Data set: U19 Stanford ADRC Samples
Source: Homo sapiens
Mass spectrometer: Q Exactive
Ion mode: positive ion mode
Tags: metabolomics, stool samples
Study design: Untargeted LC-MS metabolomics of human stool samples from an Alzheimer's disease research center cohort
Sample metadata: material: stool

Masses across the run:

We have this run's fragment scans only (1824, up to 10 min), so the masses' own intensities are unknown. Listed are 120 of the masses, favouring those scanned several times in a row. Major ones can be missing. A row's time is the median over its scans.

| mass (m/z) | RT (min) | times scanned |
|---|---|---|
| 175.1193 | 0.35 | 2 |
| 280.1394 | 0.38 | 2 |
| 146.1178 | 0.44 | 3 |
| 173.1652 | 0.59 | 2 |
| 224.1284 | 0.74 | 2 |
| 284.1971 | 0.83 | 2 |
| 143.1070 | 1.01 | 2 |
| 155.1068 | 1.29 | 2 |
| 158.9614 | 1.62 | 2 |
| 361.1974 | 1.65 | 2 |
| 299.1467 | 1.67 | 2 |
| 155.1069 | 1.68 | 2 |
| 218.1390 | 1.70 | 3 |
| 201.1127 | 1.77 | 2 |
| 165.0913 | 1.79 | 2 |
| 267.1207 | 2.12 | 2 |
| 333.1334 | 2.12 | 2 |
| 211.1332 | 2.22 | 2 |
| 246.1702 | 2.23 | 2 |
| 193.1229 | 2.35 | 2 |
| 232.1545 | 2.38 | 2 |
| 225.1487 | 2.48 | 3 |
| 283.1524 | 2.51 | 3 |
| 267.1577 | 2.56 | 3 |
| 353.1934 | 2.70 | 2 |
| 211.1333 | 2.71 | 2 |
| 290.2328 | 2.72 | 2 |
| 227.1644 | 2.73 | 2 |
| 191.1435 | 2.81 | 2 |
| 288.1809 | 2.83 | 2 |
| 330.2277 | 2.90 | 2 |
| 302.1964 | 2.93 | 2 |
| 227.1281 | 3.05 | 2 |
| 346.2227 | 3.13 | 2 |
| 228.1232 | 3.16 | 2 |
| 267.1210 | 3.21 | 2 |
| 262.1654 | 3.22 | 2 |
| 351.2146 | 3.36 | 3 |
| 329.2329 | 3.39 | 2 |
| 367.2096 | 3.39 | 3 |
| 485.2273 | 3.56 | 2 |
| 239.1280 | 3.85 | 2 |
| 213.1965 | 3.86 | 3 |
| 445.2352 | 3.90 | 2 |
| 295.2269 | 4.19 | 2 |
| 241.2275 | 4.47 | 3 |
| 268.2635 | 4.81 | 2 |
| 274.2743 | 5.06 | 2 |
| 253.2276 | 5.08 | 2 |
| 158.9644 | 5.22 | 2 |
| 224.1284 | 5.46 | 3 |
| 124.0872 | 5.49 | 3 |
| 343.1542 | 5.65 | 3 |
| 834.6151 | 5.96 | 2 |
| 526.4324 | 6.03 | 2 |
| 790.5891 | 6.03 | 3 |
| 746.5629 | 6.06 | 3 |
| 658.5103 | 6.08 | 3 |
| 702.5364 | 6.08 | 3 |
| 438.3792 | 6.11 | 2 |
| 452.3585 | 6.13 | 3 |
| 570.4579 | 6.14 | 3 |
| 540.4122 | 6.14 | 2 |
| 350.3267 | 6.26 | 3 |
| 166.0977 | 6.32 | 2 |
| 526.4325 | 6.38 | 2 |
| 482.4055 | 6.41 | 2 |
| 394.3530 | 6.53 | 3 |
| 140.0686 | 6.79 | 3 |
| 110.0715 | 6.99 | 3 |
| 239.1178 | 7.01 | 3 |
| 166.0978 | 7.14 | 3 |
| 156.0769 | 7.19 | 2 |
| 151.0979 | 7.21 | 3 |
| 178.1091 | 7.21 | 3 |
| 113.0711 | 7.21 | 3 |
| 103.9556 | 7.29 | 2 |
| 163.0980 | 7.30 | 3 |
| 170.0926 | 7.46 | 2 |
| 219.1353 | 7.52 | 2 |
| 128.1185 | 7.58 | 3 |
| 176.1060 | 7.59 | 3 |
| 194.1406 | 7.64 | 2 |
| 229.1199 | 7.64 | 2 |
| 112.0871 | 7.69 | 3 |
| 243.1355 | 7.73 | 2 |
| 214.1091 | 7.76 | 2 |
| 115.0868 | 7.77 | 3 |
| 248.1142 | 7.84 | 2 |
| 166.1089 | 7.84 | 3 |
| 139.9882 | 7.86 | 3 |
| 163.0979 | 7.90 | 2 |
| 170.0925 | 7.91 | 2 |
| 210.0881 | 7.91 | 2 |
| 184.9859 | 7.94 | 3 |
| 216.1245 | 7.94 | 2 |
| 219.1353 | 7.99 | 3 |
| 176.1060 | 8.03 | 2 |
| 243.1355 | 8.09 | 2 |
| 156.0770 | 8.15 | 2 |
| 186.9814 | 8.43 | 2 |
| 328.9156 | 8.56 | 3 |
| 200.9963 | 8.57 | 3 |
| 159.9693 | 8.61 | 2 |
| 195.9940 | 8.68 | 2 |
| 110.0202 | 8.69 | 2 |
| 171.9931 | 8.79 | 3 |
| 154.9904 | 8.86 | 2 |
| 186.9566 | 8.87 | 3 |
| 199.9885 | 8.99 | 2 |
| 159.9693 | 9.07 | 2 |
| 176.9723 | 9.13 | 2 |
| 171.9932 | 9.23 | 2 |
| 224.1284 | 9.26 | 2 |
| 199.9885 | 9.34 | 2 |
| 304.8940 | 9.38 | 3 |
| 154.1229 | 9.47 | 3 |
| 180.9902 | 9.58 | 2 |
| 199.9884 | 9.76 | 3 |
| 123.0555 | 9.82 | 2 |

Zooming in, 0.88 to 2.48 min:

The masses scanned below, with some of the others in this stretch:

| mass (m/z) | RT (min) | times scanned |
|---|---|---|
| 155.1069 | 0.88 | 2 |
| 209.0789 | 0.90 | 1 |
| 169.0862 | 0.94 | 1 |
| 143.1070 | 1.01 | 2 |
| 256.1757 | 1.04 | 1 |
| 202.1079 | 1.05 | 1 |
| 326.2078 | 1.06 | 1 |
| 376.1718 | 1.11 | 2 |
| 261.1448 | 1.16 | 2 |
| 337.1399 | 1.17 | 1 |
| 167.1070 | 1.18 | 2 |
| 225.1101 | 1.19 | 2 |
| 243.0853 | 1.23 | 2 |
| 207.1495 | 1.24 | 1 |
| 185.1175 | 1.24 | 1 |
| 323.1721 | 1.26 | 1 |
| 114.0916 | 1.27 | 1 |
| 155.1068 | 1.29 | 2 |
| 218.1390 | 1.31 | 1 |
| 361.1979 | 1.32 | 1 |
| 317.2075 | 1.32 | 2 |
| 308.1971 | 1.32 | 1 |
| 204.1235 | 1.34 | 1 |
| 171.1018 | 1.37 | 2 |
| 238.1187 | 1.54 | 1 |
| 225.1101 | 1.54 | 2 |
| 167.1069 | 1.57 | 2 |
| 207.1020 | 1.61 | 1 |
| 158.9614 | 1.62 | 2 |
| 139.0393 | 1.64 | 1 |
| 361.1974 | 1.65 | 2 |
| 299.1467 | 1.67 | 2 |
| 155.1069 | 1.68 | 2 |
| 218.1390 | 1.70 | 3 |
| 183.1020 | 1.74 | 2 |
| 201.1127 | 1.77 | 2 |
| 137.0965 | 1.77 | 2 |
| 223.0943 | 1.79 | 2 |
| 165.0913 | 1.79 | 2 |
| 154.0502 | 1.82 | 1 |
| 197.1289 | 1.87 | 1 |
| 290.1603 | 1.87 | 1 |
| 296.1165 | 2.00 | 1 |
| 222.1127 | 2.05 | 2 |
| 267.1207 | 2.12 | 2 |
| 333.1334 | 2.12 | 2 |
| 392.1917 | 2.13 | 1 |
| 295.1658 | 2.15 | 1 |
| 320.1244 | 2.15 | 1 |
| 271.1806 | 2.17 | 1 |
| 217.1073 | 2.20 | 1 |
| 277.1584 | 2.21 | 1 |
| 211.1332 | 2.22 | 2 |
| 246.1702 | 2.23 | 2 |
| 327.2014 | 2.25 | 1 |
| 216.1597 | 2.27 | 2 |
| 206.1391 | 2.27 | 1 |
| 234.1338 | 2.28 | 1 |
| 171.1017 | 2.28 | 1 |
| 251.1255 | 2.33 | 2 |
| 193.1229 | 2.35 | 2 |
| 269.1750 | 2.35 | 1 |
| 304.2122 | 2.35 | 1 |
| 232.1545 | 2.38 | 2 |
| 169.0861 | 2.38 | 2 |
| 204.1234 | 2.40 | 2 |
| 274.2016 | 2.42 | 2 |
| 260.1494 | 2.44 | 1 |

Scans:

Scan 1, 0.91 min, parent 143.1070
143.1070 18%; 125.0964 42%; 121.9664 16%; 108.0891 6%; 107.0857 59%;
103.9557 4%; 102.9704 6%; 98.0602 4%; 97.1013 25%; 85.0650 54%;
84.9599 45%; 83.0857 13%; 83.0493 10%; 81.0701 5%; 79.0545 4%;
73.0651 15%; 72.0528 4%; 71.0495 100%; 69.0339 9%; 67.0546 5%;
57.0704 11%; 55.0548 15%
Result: Ion formula C8H15O2+; adduct and structure open.
Peak formulas, by exact mass:
55.0548 = C4H7+ loss of C4H8O2
57.0704 = C4H9+ loss of C4H6O2
67.0546 = C5H7+ loss of C3H8O2
69.0339 = C4H5O+ loss of C4H10O
71.0495 = C4H7O+ loss of C4H8O
73.0651 = C4H9O+ loss of C4H6O
79.0545 = C6H7+
81.0701 = C6H9+ loss of C2H6O2
83.0493 = C5H7O+ loss of C3H8O
83.0857 = C6H11+ loss of C2H4O2
85.0650 = C5H9O+ loss of C3H6O
97.1013 = C7H13+ loss of CH2O2
107.0857 = C8H11+ loss of 2 H2O
125.0964 = C8H13O+ loss of H2O
143.1070 = precursor

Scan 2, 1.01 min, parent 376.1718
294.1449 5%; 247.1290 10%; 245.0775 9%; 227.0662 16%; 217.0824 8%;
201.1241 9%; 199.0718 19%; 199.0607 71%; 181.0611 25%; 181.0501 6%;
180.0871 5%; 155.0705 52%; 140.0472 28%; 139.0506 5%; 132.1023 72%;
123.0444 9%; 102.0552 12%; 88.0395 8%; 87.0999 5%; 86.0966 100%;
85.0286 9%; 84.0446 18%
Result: Ion C15H26N3O8+, likely [M+H]+ of C15H25N3O8; structure open. Likely class: Polypeptides.
Peak formulas, by exact mass:
84.0446 = C4H6NO+
85.0286 = C4H5O2+
86.0966 = C5H12N+
88.0395 = C3H6NO2+
102.0552 = C4H8NO2+
123.0444 = C7H7O2+
132.1023 = C6H14NO2+
139.0506 = C6H7N2O2+
140.0472 = C7H8O3+•
155.0705 = C8H11O3+
180.0871 = C6H14NO5+ loss of C9H12N2O3
181.0501 = C9H9O4+ loss of C6H17N3O4
181.0611 = C8H9N2O3+ loss of C7H17NO5
199.0607 = C9H11O5+ loss of C6H15N3O3
199.0718 = C8H11N2O4+ loss of C7H15NO4
201.1241 = C9H17N2O3+ loss of C6H9NO5
217.0824 = C8H13N2O5+ loss of C7H13NO3
227.0662 = C9H11N2O5+ loss of C6H15NO3
245.0775 = C9H13N2O6+ loss of C6H13NO2
247.1290 = C10H19N2O5+ loss of C5H7NO3
294.1449 = C14H20N3O4+

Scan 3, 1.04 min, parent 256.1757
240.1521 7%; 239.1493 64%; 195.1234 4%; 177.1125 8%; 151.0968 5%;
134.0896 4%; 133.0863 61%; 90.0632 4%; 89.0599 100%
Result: pentaethylene glycol, OCCOCCOCCOCCOCCO; C10H22O6, [M+NH4]+. No standard was run. Likely class: Organooxygen compounds.
Possible structures for C10H22O6 [M+NH4]+ (probability):
0.91 pentaethylene glycol, OCCOCCOCCOCCOCCO
0.09 none of these
Peak formulas, by exact mass:
89.0599 = C4H9O2+ from *CCOCCO
133.0863 = C6H13O3+ from *CCOCCOCCO
151.0968 = C6H15O4+ from *OCCOCCOCCO
177.1125 = C8H17O4+ from *CCOCCOCCOCCO
239.1493 = C10H23O6+ loss of NH3

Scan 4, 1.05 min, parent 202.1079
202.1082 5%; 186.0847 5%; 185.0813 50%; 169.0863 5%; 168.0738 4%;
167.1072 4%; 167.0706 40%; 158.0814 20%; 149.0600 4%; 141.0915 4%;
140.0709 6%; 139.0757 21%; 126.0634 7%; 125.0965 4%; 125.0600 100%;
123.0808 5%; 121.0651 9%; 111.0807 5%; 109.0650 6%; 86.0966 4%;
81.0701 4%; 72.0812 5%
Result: Ion formula C9H16NO4+; adduct and structure open.
Peak formulas, by exact mass:
81.0701 = C6H9+ loss of C3H7NO4
109.0650 = C7H9O+ loss of C2H7NO3
111.0807 = C7H11O+ loss of C2H5NO3
121.0651 = C8H9O+
123.0808 = C8H11O+ loss of CH5NO3
125.0600 = C7H9O2+ loss of C2H7NO2
125.0965 = C8H13O+ loss of CH3NO3
139.0757 = C8H11O2+ loss of CH5NO2
149.0600 = C9H9O2+ loss of 2 H2O + NH3
158.0814 = C7H12NO3+ loss of C2H4O
167.0706 = C9H11O3+ loss of H2O + NH3
185.0813 = C9H13O4+ loss of NH3
202.1082 = precursor

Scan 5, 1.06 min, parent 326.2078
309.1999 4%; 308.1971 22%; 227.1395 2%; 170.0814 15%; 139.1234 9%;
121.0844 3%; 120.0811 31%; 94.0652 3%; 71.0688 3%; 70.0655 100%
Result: Ion C16H28N3O4+, likely [M+H]+ of C16H27N3O4; structure open.
Possible structures for C16H27N3O4 [M+H]+ (probability):
0.18 Ile-Pro-Pro, CCC(C)C(N)C(=O)N1CCCC1C(=O)N1CCCC1C(=O)O
0.11 Leu-Pro-Pro, CC(C)CC(N)C(=O)N1CCCC1C(=O)N1CCCC1C(=O)O
0.03 Pro-Ile-Pro, CCC(C)C(NC(=O)C1CCCN1)C(=O)N1CCCC1C(=O)O
0.68 none of these
Peak formulas, by exact mass:
70.0655 = C4H8N+
120.0811 = C8H10N+
139.1234 = C8H15N2+ loss of C8H13NO4
170.0814 = C8H12NO3+ loss of C8H16N2O
308.1971 = C16H26N3O3+ loss of H2O

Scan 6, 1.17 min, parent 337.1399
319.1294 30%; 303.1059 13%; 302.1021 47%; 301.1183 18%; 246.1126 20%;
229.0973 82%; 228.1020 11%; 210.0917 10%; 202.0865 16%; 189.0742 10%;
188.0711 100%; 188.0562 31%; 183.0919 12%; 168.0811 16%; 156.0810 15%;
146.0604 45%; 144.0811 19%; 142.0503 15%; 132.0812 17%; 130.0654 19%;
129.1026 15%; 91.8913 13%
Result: Ion C16H21N2O6+, likely [M+H]+ of C16H20N2O6; structure open.
Possible structures for C16H20N2O6 [M+H]+ (probability):
0.08 NC(Cc1cn(C2OCC(O)C(O)C2O)c2ccccc12)C(=O)O
0.08 NC(Cc1c(C2OCC(O)C(O)C2O)[nH]c2ccccc12)C(=O)O
0.05 NC(Cc1cn(C2OC(CO)C(O)C2O)c2ccccc12)C(=O)O (in silico)
0.05 O=C(O)C1Cc2c([nH]c3ccccc23)C(C(O)C(O)C(O)CO)N1
0.74 none of these
Peak formulas, by exact mass:
129.1026 = C6H13N2O+
130.0654 = C9H8N+
132.0812 = C9H10N+
142.0503 = C6H8NO3+ loss of C10H13NO3
144.0811 = C10H10N+ loss of C6H11NO6
146.0604 = C9H8NO+ loss of C7H13NO5
156.0810 = C11H10N+ loss of C5H11NO6
168.0811 = C12H10N+ loss of C4H11NO6
183.0919 = C12H11N2+ loss of C4H10O6
188.0562 = C7H10NO5+ loss of C9H11NO
188.0711 = C11H10NO2+ loss of C5H11NO4
202.0865 = C12H12NO2+ loss of C4H9NO4
210.0917 = C14H12NO+
228.1020 = C14H14NO2+ loss of C2H7NO4
229.0973 = C13H13N2O2+ loss of C3H8O4
246.1126 = C14H16NO3+ loss of C2H5NO3
301.1183 = C16H17N2O4+ loss of 2 H2O
302.1021 = C16H16NO5+ loss of H2O + NH3
319.1294 = C16H19N2O5+ loss of H2O

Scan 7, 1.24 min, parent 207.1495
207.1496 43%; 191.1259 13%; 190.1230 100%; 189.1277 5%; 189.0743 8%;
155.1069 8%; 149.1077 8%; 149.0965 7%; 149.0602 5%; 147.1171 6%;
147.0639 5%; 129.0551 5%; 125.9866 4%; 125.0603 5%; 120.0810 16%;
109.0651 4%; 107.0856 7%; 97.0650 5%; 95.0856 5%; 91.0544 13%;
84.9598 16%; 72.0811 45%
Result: Ion C12H19N2O+, likely [M+H]+ of C12H18N2O; structure open. Likely class: Benzene and substituted derivatives.
Possible structures for C12H18N2O [M+H]+ (probability):
0.22 N-(4-aminobutyl)-2-phenylacetamide, NCCCCNC(=O)Cc1ccccc1 (in silico)
0.78 none of these
Peak formulas, by exact mass:
72.0811 = C4H10N+ loss of C8H9NO
91.0544 = C7H7+ loss of C5H12N2O
95.0856 = C7H11+ loss of C5H8N2O
97.0650 = C6H9O+ loss of C6H10N2
107.0856 = C8H11+ loss of C4H8N2O
109.0651 = C7H9O+ loss of C5H10N2
120.0810 = C8H10N+ loss of C4H9NO
147.1171 = C11H15+ loss of CH4N2O
149.0965 = C10H13O+ loss of C2H6N2
149.1077 = C9H13N2+ loss of C3H6O
190.1230 = C12H16NO+ loss of NH3
207.1496 = precursor

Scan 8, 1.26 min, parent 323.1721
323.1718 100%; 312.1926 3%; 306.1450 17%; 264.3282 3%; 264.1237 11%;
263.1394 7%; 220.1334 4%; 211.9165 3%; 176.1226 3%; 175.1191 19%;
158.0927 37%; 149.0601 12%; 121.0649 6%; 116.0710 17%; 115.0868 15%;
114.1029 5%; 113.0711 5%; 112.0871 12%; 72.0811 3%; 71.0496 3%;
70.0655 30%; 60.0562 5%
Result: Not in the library, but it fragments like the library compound (NC(=NCCCC(N)C(=O)O)NC(=O)CCc1ccccc1) offset by +15.9949 = +O. Ion C15H23N4O4+, neutral C15H22N4O4. Most simply an extra oxygen (hydroxylated or oxidized form), position undetermined. The formula is firmer than the structure.
Peak formulas, by exact mass:
70.0655 = C4H8N+
71.0496 = C4H7O+
72.0811 = C4H10N+
112.0871 = C5H10N3+
113.0711 = C5H9N2O+
114.1029 = C5H12N3+
115.0868 = C5H11N2O+
116.0710 = C5H10NO2+
121.0649 = C8H9O+
149.0601 = C9H9O2+ loss of C6H14N4O2
158.0927 = C6H12N3O2+ loss of C9H11NO2
175.1191 = C6H15N4O2+ loss of C9H8O2
220.1334 = C13H18NO2+ loss of C2H5N3O2
263.1394 = C14H19N2O3+ loss of CH4N2O
264.1237 = C14H18NO4+ loss of CH5N3
306.1450 = C15H20N3O4+ loss of NH3
323.1718 = precursor

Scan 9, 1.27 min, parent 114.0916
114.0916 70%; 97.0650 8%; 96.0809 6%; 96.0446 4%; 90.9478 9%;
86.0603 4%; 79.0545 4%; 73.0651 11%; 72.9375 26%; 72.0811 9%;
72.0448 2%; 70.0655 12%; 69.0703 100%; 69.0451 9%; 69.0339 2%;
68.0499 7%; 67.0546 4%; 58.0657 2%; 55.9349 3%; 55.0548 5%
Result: Ion formula C6H12NO+; adduct and structure open.
Peak formulas, by exact mass:
55.0548 = C4H7+ loss of C2H5NO
67.0546 = C5H7+ loss of CH5NO
68.0499 = C4H6N+ loss of C2H6O
69.0703 = C5H9+ loss of CH3NO
70.0655 = C4H8N+ loss of C2H4O
72.0811 = C4H10N+ loss of C2H2O
73.0651 = C4H9O+ loss of C2H3N
96.0809 = C6H10N+ loss of H2O
97.0650 = C6H9O+ loss of NH3
114.0916 = precursor

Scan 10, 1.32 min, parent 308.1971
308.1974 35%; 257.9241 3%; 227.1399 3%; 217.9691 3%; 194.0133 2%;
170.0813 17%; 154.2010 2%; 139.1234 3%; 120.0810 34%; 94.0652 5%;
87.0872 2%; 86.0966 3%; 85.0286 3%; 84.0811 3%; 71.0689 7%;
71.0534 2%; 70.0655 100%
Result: Tentative composition C16H26N3O3+.
Peak formulas, by exact mass:
70.0655 = C4H8N+
94.0652 = C6H8N+
120.0810 = C8H10N+ loss of C8H16N2O3
170.0813 = C8H12NO3+ loss of C8H14N2
308.1974 = precursor

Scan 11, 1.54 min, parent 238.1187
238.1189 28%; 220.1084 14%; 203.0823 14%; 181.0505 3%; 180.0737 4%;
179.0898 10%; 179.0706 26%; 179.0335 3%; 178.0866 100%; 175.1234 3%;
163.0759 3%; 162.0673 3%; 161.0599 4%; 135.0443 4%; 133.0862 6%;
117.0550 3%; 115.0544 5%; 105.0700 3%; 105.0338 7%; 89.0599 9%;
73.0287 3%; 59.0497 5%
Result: Ion C11H16N3O3+, likely [M+H]+ of C11H15N3O3; structure open.
Peak formulas, by exact mass:
59.0497 = C3H7O+ loss of C8H9N3O2
105.0338 = C7H5O+ loss of C4H11N3O2
115.0544 = C9H7+ loss of C2H9N3O3
178.0866 = C10H12NO2+ loss of CH4N2O
179.0706 = C10H11O3+ loss of CH5N3
203.0823 = C11H11N2O2+ loss of H2O + NH3
220.1084 = C11H14N3O2+ loss of H2O
238.1189 = precursor

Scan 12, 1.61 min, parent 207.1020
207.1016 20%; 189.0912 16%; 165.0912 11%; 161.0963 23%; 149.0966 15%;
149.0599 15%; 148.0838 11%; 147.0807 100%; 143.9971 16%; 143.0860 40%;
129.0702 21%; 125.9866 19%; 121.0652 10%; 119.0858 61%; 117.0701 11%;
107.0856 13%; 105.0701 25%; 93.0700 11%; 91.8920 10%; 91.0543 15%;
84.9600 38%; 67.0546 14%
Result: Tentative composition C12H15O3+.
Peak formulas, by exact mass:
67.0546 = C5H7+ loss of C7H8O3
91.0543 = C7H7+ loss of C5H8O3
93.0700 = C7H9+ loss of C5H6O3
105.0701 = C8H9+ loss of C4H6O3
107.0856 = C8H11+ loss of C4H4O3
117.0701 = C9H9+ loss of C3H6O3
119.0858 = C9H11+ loss of C3H4O3
121.0652 = C8H9O+ loss of C4H6O2
129.0702 = C10H9+ loss of C2H6O3
143.0860 = C11H11+ loss of CH2O2 + H2O
147.0807 = C10H11O+ loss of C2H4O2
149.0599 = C9H9O2+ loss of C3H6O
149.0966 = C10H13O+ loss of C2H2O2
161.0963 = C11H13O+ loss of CH2O2
165.0912 = C10H13O2+ loss of C2H2O
189.0912 = C12H13O2+ loss of H2O
207.1016 = precursor

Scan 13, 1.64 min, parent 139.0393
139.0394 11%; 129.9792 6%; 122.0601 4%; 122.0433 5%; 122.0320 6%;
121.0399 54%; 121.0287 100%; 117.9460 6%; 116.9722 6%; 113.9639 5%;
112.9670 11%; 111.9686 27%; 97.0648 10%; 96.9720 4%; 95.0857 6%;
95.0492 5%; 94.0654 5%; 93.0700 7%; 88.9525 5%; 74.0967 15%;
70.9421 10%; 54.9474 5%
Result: Tentatively Salicylic acid, O=C(O)c1ccccc1O (C7H6O3, [M+H]+).

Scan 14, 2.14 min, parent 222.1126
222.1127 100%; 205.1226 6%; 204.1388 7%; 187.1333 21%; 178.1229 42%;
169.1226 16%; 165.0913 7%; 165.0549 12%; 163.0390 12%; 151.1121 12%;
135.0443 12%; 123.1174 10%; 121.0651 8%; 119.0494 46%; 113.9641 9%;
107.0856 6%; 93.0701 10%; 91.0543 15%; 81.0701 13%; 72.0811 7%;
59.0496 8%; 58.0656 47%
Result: Ion formula C12H16NO3+; adduct and structure open.
Peak formulas, by exact mass:
58.0656 = C3H8N+ loss of C9H8O3
59.0496 = C3H7O+ loss of C9H9NO2
72.0811 = C4H10N+ loss of C8H6O3
81.0701 = C6H9+ loss of C6H7NO3
91.0543 = C7H7+ loss of C5H9NO3
93.0701 = C7H9+ loss of C5H7NO3
107.0856 = C8H11+ loss of C4H5NO3
119.0494 = C8H7O+ loss of C4H9NO2
121.0651 = C8H9O+ loss of C4H7NO2
123.1174 = C9H15+ loss of C3HNO3
135.0443 = C8H7O2+ loss of C4H9NO
151.1121 = C10H15O+ loss of C2HNO2
163.0390 = C9H7O3+ loss of C3H9N
165.0549 = C9H9O3+ loss of C3H7N
165.0913 = C10H13O2+ loss of C2H3NO
178.1229 = C11H16NO+ loss of CO2
222.1127 = precursor

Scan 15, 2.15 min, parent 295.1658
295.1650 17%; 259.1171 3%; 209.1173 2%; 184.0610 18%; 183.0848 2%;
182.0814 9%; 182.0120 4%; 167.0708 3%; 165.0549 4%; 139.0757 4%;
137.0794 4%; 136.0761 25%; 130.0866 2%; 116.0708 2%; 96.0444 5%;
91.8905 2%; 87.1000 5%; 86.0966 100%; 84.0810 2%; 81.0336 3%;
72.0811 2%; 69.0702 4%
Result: H-Leu-Tyr-OH, CC(C)CC(N)C(=O)NC(Cc1ccc(O)cc1)C(=O)O or a close isomer (C15H22N2O4, [M+H]+). Likely class: Carboxylic acids and derivatives.
Possible structures for C15H22N2O4 [M+H]+ (probability):
0.44 H-Leu-Tyr-OH, CC(C)CC(N)C(=O)NC(Cc1ccc(O)cc1)C(=O)O
0.07 Ile-Tyr, CCC(C)C(N)C(=O)NC(Cc1ccc(O)cc1)C(=O)O
0.49 none of these
Peak formulas, by exact mass:
86.0966 = C5H12N+
96.0444 = C5H6NO+ loss of C10H17NO3
136.0761 = C8H10NO+ loss of C7H13NO3
139.0757 = C8H11O2+ loss of C7H12N2O2
182.0814 = C9H12NO3+ loss of C6H11NO
184.0610 = C8H10NO4+ loss of C7H13N
295.1650 = precursor

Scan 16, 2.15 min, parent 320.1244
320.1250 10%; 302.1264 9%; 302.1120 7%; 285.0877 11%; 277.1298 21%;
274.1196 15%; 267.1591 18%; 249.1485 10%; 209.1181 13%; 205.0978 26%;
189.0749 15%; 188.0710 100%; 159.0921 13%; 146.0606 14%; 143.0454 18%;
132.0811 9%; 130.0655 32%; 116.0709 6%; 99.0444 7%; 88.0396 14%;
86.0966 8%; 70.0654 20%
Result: [M+H]+ of C15H17N3O5; a weak lead is aspartyltryptophan, NC(CC(=O)O)C(=O)NC(Cc1c[nH]c2ccccc12)C(=O)O or something close to it. Likely class: Carboxylic acids and derivatives.
Peak formulas, by exact mass:
70.0654 = C4H8N+
86.0966 = C5H12N+
88.0396 = C3H6NO2+
99.0444 = C5H7O2+
116.0709 = C5H10NO2+
130.0655 = C9H8N+ loss of C6H10N2O5
132.0811 = C9H10N+ loss of C6H8N2O5
143.0454 = C5H7N2O3+ loss of C10H11NO2
146.0606 = C9H8NO+ loss of C6H10N2O4
159.0921 = C10H11N2+ loss of C5H7NO5
188.0710 = C11H10NO2+ loss of C4H8N2O3
205.0978 = C11H13N2O2+ loss of C4H5NO3
209.1181 = C12H17O3+ loss of C3HN3O2
274.1196 = C14H16N3O3+ loss of CH2O2
285.0877 = C15H13N2O4+ loss of H2O + NH3
320.1250 = precursor

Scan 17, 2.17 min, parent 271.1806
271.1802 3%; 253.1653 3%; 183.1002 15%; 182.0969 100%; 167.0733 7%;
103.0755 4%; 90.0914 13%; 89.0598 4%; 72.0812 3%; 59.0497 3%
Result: Likely Doxylamine, CN(C)CCOC(C)(c1ccccc1)c1ccccn1 (C17H22N2O, [M+H]+). Likely class: Benzene and substituted derivatives.
Possible structures for C17H22N2O [M+H]+ (probability):
0.85 Doxylamine, CN(C)CCOC(C)(c1ccccc1)c1ccccn1
0.15 none of these
Peak formulas, by exact mass:
90.0914 = C4H12NO+ from *OCCN(C)C
182.0969 = C13H12N+ from *C(C)(c1ccccc1)c1ccccn1
271.1802 = precursor

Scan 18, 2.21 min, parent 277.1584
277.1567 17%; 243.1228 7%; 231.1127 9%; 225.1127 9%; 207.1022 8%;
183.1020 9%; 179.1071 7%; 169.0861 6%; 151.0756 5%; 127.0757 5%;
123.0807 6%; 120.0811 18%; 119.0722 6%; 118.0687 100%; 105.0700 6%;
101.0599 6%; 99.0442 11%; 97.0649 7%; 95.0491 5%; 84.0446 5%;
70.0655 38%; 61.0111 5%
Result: Ion C12H25N2O3S+, likely [M+H]+ of C12H24N2O3S; structure open. Likely class: Carboxylic acids and derivatives.
Peak formulas, by exact mass:
61.0111 = C2H5S+
70.0655 = C4H8N+
84.0446 = C4H6NO+ loss of C8H19NO2S
95.0491 = C6H7O+
97.0649 = C6H9O+ loss of C6H16N2O2S
99.0442 = C5H7O2+ loss of C7H18N2OS
101.0599 = C5H9O2+ loss of C7H16N2OS
105.0700 = C8H9+
118.0687 = C5H12NS+ loss of C7H13NO3
120.0811 = C8H10N+
123.0807 = C8H11O+
127.0757 = C7H11O2+ loss of C5H14N2OS
151.0756 = C9H11O2+
169.0861 = C9H13O3+
179.1071 = C11H15O2+
183.1020 = C10H15O3+
277.1567 = precursor

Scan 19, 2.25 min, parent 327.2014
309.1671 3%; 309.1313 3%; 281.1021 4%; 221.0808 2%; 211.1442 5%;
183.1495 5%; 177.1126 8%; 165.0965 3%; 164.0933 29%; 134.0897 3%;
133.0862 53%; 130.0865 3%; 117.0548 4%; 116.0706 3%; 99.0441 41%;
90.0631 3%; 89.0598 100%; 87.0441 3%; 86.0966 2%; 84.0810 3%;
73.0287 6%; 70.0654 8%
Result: heptaethylene glycol, OCCOCCOCCOCCOCCOCCOCCO; C14H30O8, [M+H]+. No standard was run. Likely class: Organooxygen compounds.
Possible structures for C14H30O8 [M+H]+ (probability):
0.94 heptaethylene glycol, OCCOCCOCCOCCOCCOCCOCCO
0.06 none of these
Peak formulas, by exact mass:
73.0287 = C3H5O2+
89.0598 = C4H9O2+ from *CCOCCO
99.0441 = C5H7O2+
117.0548 = C5H9O3+
133.0862 = C6H13O3+ from *CCOCCOCCO
177.1126 = C8H17O4+ from *CCOCCOCCOCCO

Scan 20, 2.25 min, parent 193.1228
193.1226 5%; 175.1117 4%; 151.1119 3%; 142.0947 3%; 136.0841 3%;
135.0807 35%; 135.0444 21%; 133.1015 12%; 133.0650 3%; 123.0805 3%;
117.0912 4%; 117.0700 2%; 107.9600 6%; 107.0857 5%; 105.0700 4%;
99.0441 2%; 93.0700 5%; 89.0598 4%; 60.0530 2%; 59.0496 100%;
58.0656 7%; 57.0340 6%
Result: Ion formula C12H17O2+; adduct and structure open.
Peak formulas, by exact mass:
57.0340 = C3H5O+ loss of C9H12O
59.0496 = C3H7O+ loss of C9H10O
93.0700 = C7H9+ loss of C5H8O2
107.0857 = C8H11+ loss of C4H6O2
117.0912 = C6H13O2+ loss of C6H4
133.1015 = C10H13+ loss of C2H4O2
135.0444 = C8H7O2+ loss of C4H10
135.0807 = C9H11O+ loss of C3H6O
175.1117 = C12H15O+ loss of H2O
193.1226 = precursor

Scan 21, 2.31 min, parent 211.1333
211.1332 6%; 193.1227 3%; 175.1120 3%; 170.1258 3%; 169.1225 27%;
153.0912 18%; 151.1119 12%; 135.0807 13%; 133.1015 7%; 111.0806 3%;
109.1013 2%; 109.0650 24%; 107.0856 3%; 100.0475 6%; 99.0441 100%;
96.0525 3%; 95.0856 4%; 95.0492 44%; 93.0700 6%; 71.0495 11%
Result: Ion formula C12H19O3+; adduct and structure open.
Peak formulas, by exact mass:
71.0495 = C4H7O+ loss of C8H12O2
93.0700 = C7H9+ loss of C5H10O3
95.0492 = C6H7O+ loss of C6H12O2
95.0856 = C7H11+ loss of C5H8O3
99.0441 = C5H7O2+ loss of C7H12O
109.0650 = C7H9O+ loss of C5H10O2
133.1015 = C10H13+ loss of C2H6O3
135.0807 = C9H11O+ loss of C3H8O2
151.1119 = C10H15O+ loss of C2H4O2
153.0912 = C9H13O2+ loss of C3H6O
169.1225 = C10H17O2+ loss of C2H2O
211.1332 = precursor

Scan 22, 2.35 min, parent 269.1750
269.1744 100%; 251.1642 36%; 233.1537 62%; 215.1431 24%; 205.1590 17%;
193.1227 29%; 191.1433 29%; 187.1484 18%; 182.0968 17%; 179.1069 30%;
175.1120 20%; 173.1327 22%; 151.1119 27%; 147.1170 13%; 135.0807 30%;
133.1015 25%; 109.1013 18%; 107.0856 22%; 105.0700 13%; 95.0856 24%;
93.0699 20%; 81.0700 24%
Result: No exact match. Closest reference: Dihydroartemisinin, CC1CCC2C(C)C(O)OC3OC4(C)CCC1C32OO4 ([M+H-H2O]+ 267.1591), shifted by +2.0157 (+H2). That gives C15H25O4+. Treat the relationship as a lead only.
Peak formulas, by exact mass:
81.0700 = C6H9+ loss of C9H16O4
93.0699 = C7H9+ loss of C8H16O4
95.0856 = C7H11+ loss of C8H14O4
105.0700 = C8H9+ loss of C7H16O4
107.0856 = C8H11+ loss of C7H14O4
109.1013 = C8H13+ loss of C7H12O4
133.1015 = C10H13+ loss of C5H12O4
135.0807 = C9H11O+ loss of C6H14O3
147.1170 = C11H15+ loss of C4H10O4
151.1119 = C10H15O+ loss of C5H10O3
173.1327 = C13H17+
175.1120 = C12H15O+
187.1484 = C14H19+
191.1433 = C13H19O+ loss of C2H6O3
193.1227 = C12H17O2+ loss of C3H8O2
205.1590 = C14H21O+ loss of CH2O2 + H2O
215.1431 = C15H19O+ loss of 3 H2O
233.1537 = C15H21O2+ loss of 2 H2O
251.1642 = C15H23O3+ loss of H2O
269.1744 = precursor

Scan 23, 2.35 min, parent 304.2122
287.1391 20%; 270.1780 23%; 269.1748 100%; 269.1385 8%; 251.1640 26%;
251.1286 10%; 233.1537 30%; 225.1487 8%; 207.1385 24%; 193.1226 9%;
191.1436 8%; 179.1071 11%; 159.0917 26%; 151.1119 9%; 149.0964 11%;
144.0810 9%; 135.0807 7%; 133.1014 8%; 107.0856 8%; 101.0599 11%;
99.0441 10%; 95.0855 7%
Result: Ion C15H30NO5+, likely [M+NH4]+ of C15H26O5; structure open.
Peak formulas, by exact mass:
95.0855 = C7H11+
99.0441 = C5H7O2+
101.0599 = C5H9O2+
107.0856 = C8H11+
133.1014 = C10H13+
135.0807 = C9H11O+
149.0964 = C10H13O+
151.1119 = C10H15O+
191.1436 = C13H19O+
193.1226 = C12H17O2+
207.1385 = C13H19O2+
225.1487 = C13H21O3+
233.1537 = C15H21O2+
251.1640 = C15H23O3+ loss of 2 H2O + NH3
269.1748 = C15H25O4+ loss of H2O + NH3

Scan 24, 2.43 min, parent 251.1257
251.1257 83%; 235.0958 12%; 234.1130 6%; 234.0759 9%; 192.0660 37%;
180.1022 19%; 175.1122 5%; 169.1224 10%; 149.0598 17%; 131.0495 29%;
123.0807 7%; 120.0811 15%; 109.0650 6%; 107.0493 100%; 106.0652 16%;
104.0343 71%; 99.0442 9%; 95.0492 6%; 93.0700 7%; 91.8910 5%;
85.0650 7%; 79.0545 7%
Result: Low-mass fragments fit 169.1224 C10H17O2+, 123.0807 C8H11O+, 120.0811 C8H10N+, 109.0650 C7H9O+, 106.0652 C7H8N+, 104.0343 C3H6NO3+, 99.0442 C5H7O2+, 95.0492 C6H7O+, 93.0700 C7H9+, 85.0650 C5H9O+, 79.0545 C6H7+.

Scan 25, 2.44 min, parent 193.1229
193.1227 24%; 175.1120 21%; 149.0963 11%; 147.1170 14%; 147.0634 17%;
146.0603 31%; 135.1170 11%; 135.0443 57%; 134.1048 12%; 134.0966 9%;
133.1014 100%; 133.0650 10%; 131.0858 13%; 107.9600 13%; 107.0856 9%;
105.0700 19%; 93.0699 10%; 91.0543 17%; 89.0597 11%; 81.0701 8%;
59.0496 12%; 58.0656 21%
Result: Ion formula C12H17O2+; adduct and structure open.
Peak formulas, by exact mass:
59.0496 = C3H7O+ loss of C9H10O
81.0701 = C6H9+ loss of C6H8O2
91.0543 = C7H7+ loss of C5H10O2
93.0699 = C7H9+ loss of C5H8O2
105.0700 = C8H9+ loss of C4H8O2
107.0856 = C8H11+ loss of C4H6O2
131.0858 = C10H11+ loss of C2H6O2
133.0650 = C9H9O+ loss of C3H8O
133.1014 = C10H13+ loss of C2H4O2
135.0443 = C8H7O2+ loss of C4H10
135.1170 = C10H15+ loss of C2H2O2
147.1170 = C11H15+ loss of CH2O2
149.0963 = C10H13O+ loss of C2H4O
175.1120 = C12H15O+ loss of H2O
193.1227 = precursor

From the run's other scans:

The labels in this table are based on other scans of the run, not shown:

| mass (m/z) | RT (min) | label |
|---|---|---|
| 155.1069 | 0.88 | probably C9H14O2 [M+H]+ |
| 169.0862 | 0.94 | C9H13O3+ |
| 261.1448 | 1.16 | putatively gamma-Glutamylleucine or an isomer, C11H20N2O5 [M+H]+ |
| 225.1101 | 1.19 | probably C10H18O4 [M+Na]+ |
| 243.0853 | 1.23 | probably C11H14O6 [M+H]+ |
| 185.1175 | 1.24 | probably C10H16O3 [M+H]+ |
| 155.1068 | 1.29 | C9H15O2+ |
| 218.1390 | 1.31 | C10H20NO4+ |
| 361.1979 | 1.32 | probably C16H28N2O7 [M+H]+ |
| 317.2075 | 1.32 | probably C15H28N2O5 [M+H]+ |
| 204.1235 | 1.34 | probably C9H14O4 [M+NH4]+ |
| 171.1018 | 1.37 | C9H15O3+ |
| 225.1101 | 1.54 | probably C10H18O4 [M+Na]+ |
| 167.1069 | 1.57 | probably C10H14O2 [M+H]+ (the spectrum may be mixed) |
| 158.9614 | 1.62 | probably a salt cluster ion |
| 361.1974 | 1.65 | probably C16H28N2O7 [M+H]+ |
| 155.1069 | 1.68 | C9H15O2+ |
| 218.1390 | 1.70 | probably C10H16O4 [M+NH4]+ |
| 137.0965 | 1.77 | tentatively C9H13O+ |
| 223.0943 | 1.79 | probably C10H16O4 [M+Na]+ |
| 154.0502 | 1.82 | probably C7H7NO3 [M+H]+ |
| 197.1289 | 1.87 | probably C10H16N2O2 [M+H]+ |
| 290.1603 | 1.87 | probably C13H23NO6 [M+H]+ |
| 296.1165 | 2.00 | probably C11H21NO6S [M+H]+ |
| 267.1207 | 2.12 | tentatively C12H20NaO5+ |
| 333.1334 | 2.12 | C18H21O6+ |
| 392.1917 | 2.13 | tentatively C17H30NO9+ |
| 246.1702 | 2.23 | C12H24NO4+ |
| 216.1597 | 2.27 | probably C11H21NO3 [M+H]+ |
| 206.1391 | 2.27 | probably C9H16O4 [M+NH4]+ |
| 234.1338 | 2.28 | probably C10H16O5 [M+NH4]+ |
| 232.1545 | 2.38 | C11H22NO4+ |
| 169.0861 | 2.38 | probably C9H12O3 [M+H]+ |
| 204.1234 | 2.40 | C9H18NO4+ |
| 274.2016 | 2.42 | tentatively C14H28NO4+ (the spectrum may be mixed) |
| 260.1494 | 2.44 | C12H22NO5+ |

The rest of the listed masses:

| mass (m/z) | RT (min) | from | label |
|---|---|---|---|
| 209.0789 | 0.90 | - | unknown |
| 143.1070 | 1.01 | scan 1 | C8H15O2+ |
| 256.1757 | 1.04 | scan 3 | pentaethylene glycol, C10H22O6 [M+NH4]+, usually a lab contaminant |
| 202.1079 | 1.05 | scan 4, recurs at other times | C9H16NO4+ (perhaps background, or a peak's tail) |
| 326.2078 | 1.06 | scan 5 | probably C16H27N3O4 [M+H]+ |
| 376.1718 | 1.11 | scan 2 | probably C15H25N3O8 [M+H]+ |
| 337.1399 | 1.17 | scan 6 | probably C16H20N2O6 [M+H]+ |
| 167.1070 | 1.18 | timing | probably [M+H-H2O]+ of the molecule that gives 185.1175 (C10H16O3) |
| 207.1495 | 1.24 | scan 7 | probably C12H18N2O [M+H]+ |
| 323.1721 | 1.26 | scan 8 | C15H23N4O4+ |
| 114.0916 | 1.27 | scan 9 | C6H12NO+ |
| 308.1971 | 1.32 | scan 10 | tentatively C16H26N3O3+ |
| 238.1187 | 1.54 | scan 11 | probably C11H15N3O3 [M+H]+ |
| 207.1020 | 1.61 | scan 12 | tentatively C12H15O3+ |
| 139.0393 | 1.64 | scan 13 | tentatively Salicylic acid, C7H6O3 [M+H]+ |
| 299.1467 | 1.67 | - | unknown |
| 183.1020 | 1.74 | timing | probably [M+H-H2O]+ of the molecule that gives 218.1390 (C10H16O4) |
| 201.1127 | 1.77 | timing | probably [M+H]+ of the molecule that gives 218.1390 (C10H16O4) |
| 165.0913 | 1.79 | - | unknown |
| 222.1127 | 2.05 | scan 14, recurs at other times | C12H16NO3+ (perhaps background, or a peak's tail) |
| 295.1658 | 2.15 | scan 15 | H-Leu-Tyr-OH or an isomer, C15H22N2O4 [M+H]+ |
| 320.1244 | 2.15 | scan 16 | tentatively aspartyltryptophan or an isomer, C15H17N3O5 [M+H]+ |
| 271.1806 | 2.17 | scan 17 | likely Doxylamine, C17H22N2O [M+H]+ |
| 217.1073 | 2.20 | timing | probably [M+H]+ of the molecule that gives 234.1338 (C10H16O5) |
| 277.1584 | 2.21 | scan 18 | probably C12H24N2O3S [M+H]+ |
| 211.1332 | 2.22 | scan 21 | C12H19O3+ |
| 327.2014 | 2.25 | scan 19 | heptaethylene glycol, C14H30O8 [M+H]+, usually a lab contaminant |
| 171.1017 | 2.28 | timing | probably [M+H-H2O]+ of the molecule that gives 206.1391 (C9H16O4) |
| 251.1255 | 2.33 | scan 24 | unknown |
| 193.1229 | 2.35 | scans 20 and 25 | C12H17O2+ |
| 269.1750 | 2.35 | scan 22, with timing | probably [M+H-H2O]+ of the molecule that gives 304.2122 (C15H26O5) |
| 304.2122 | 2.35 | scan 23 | probably C15H26O5 [M+NH4]+ |

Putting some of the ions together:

- At 1.24 min, 2 masses probably come from one molecule, C10H16O3: 185.1175 [M+H]+ and 167.1070 [M+H-H2O]+.
- At 1.70 min, 3 masses probably come from one molecule, C10H16O4: 218.1390 [M+NH4]+, 201.1127 [M+H]+ and 183.1020 [M+H-H2O]+.
- At 2.27 min, 2 masses probably come from one molecule, C9H16O4: 206.1391 [M+NH4]+ and 171.1017 [M+H-H2O]+.
- At 2.28 min, 2 masses probably come from one molecule, C10H16O5: 234.1338 [M+NH4]+ and 217.1073 [M+H]+.
- At 2.35 min, 2 masses probably come from one molecule, C15H26O5: 304.2122 [M+NH4]+ and 269.1750 [M+H-H2O]+.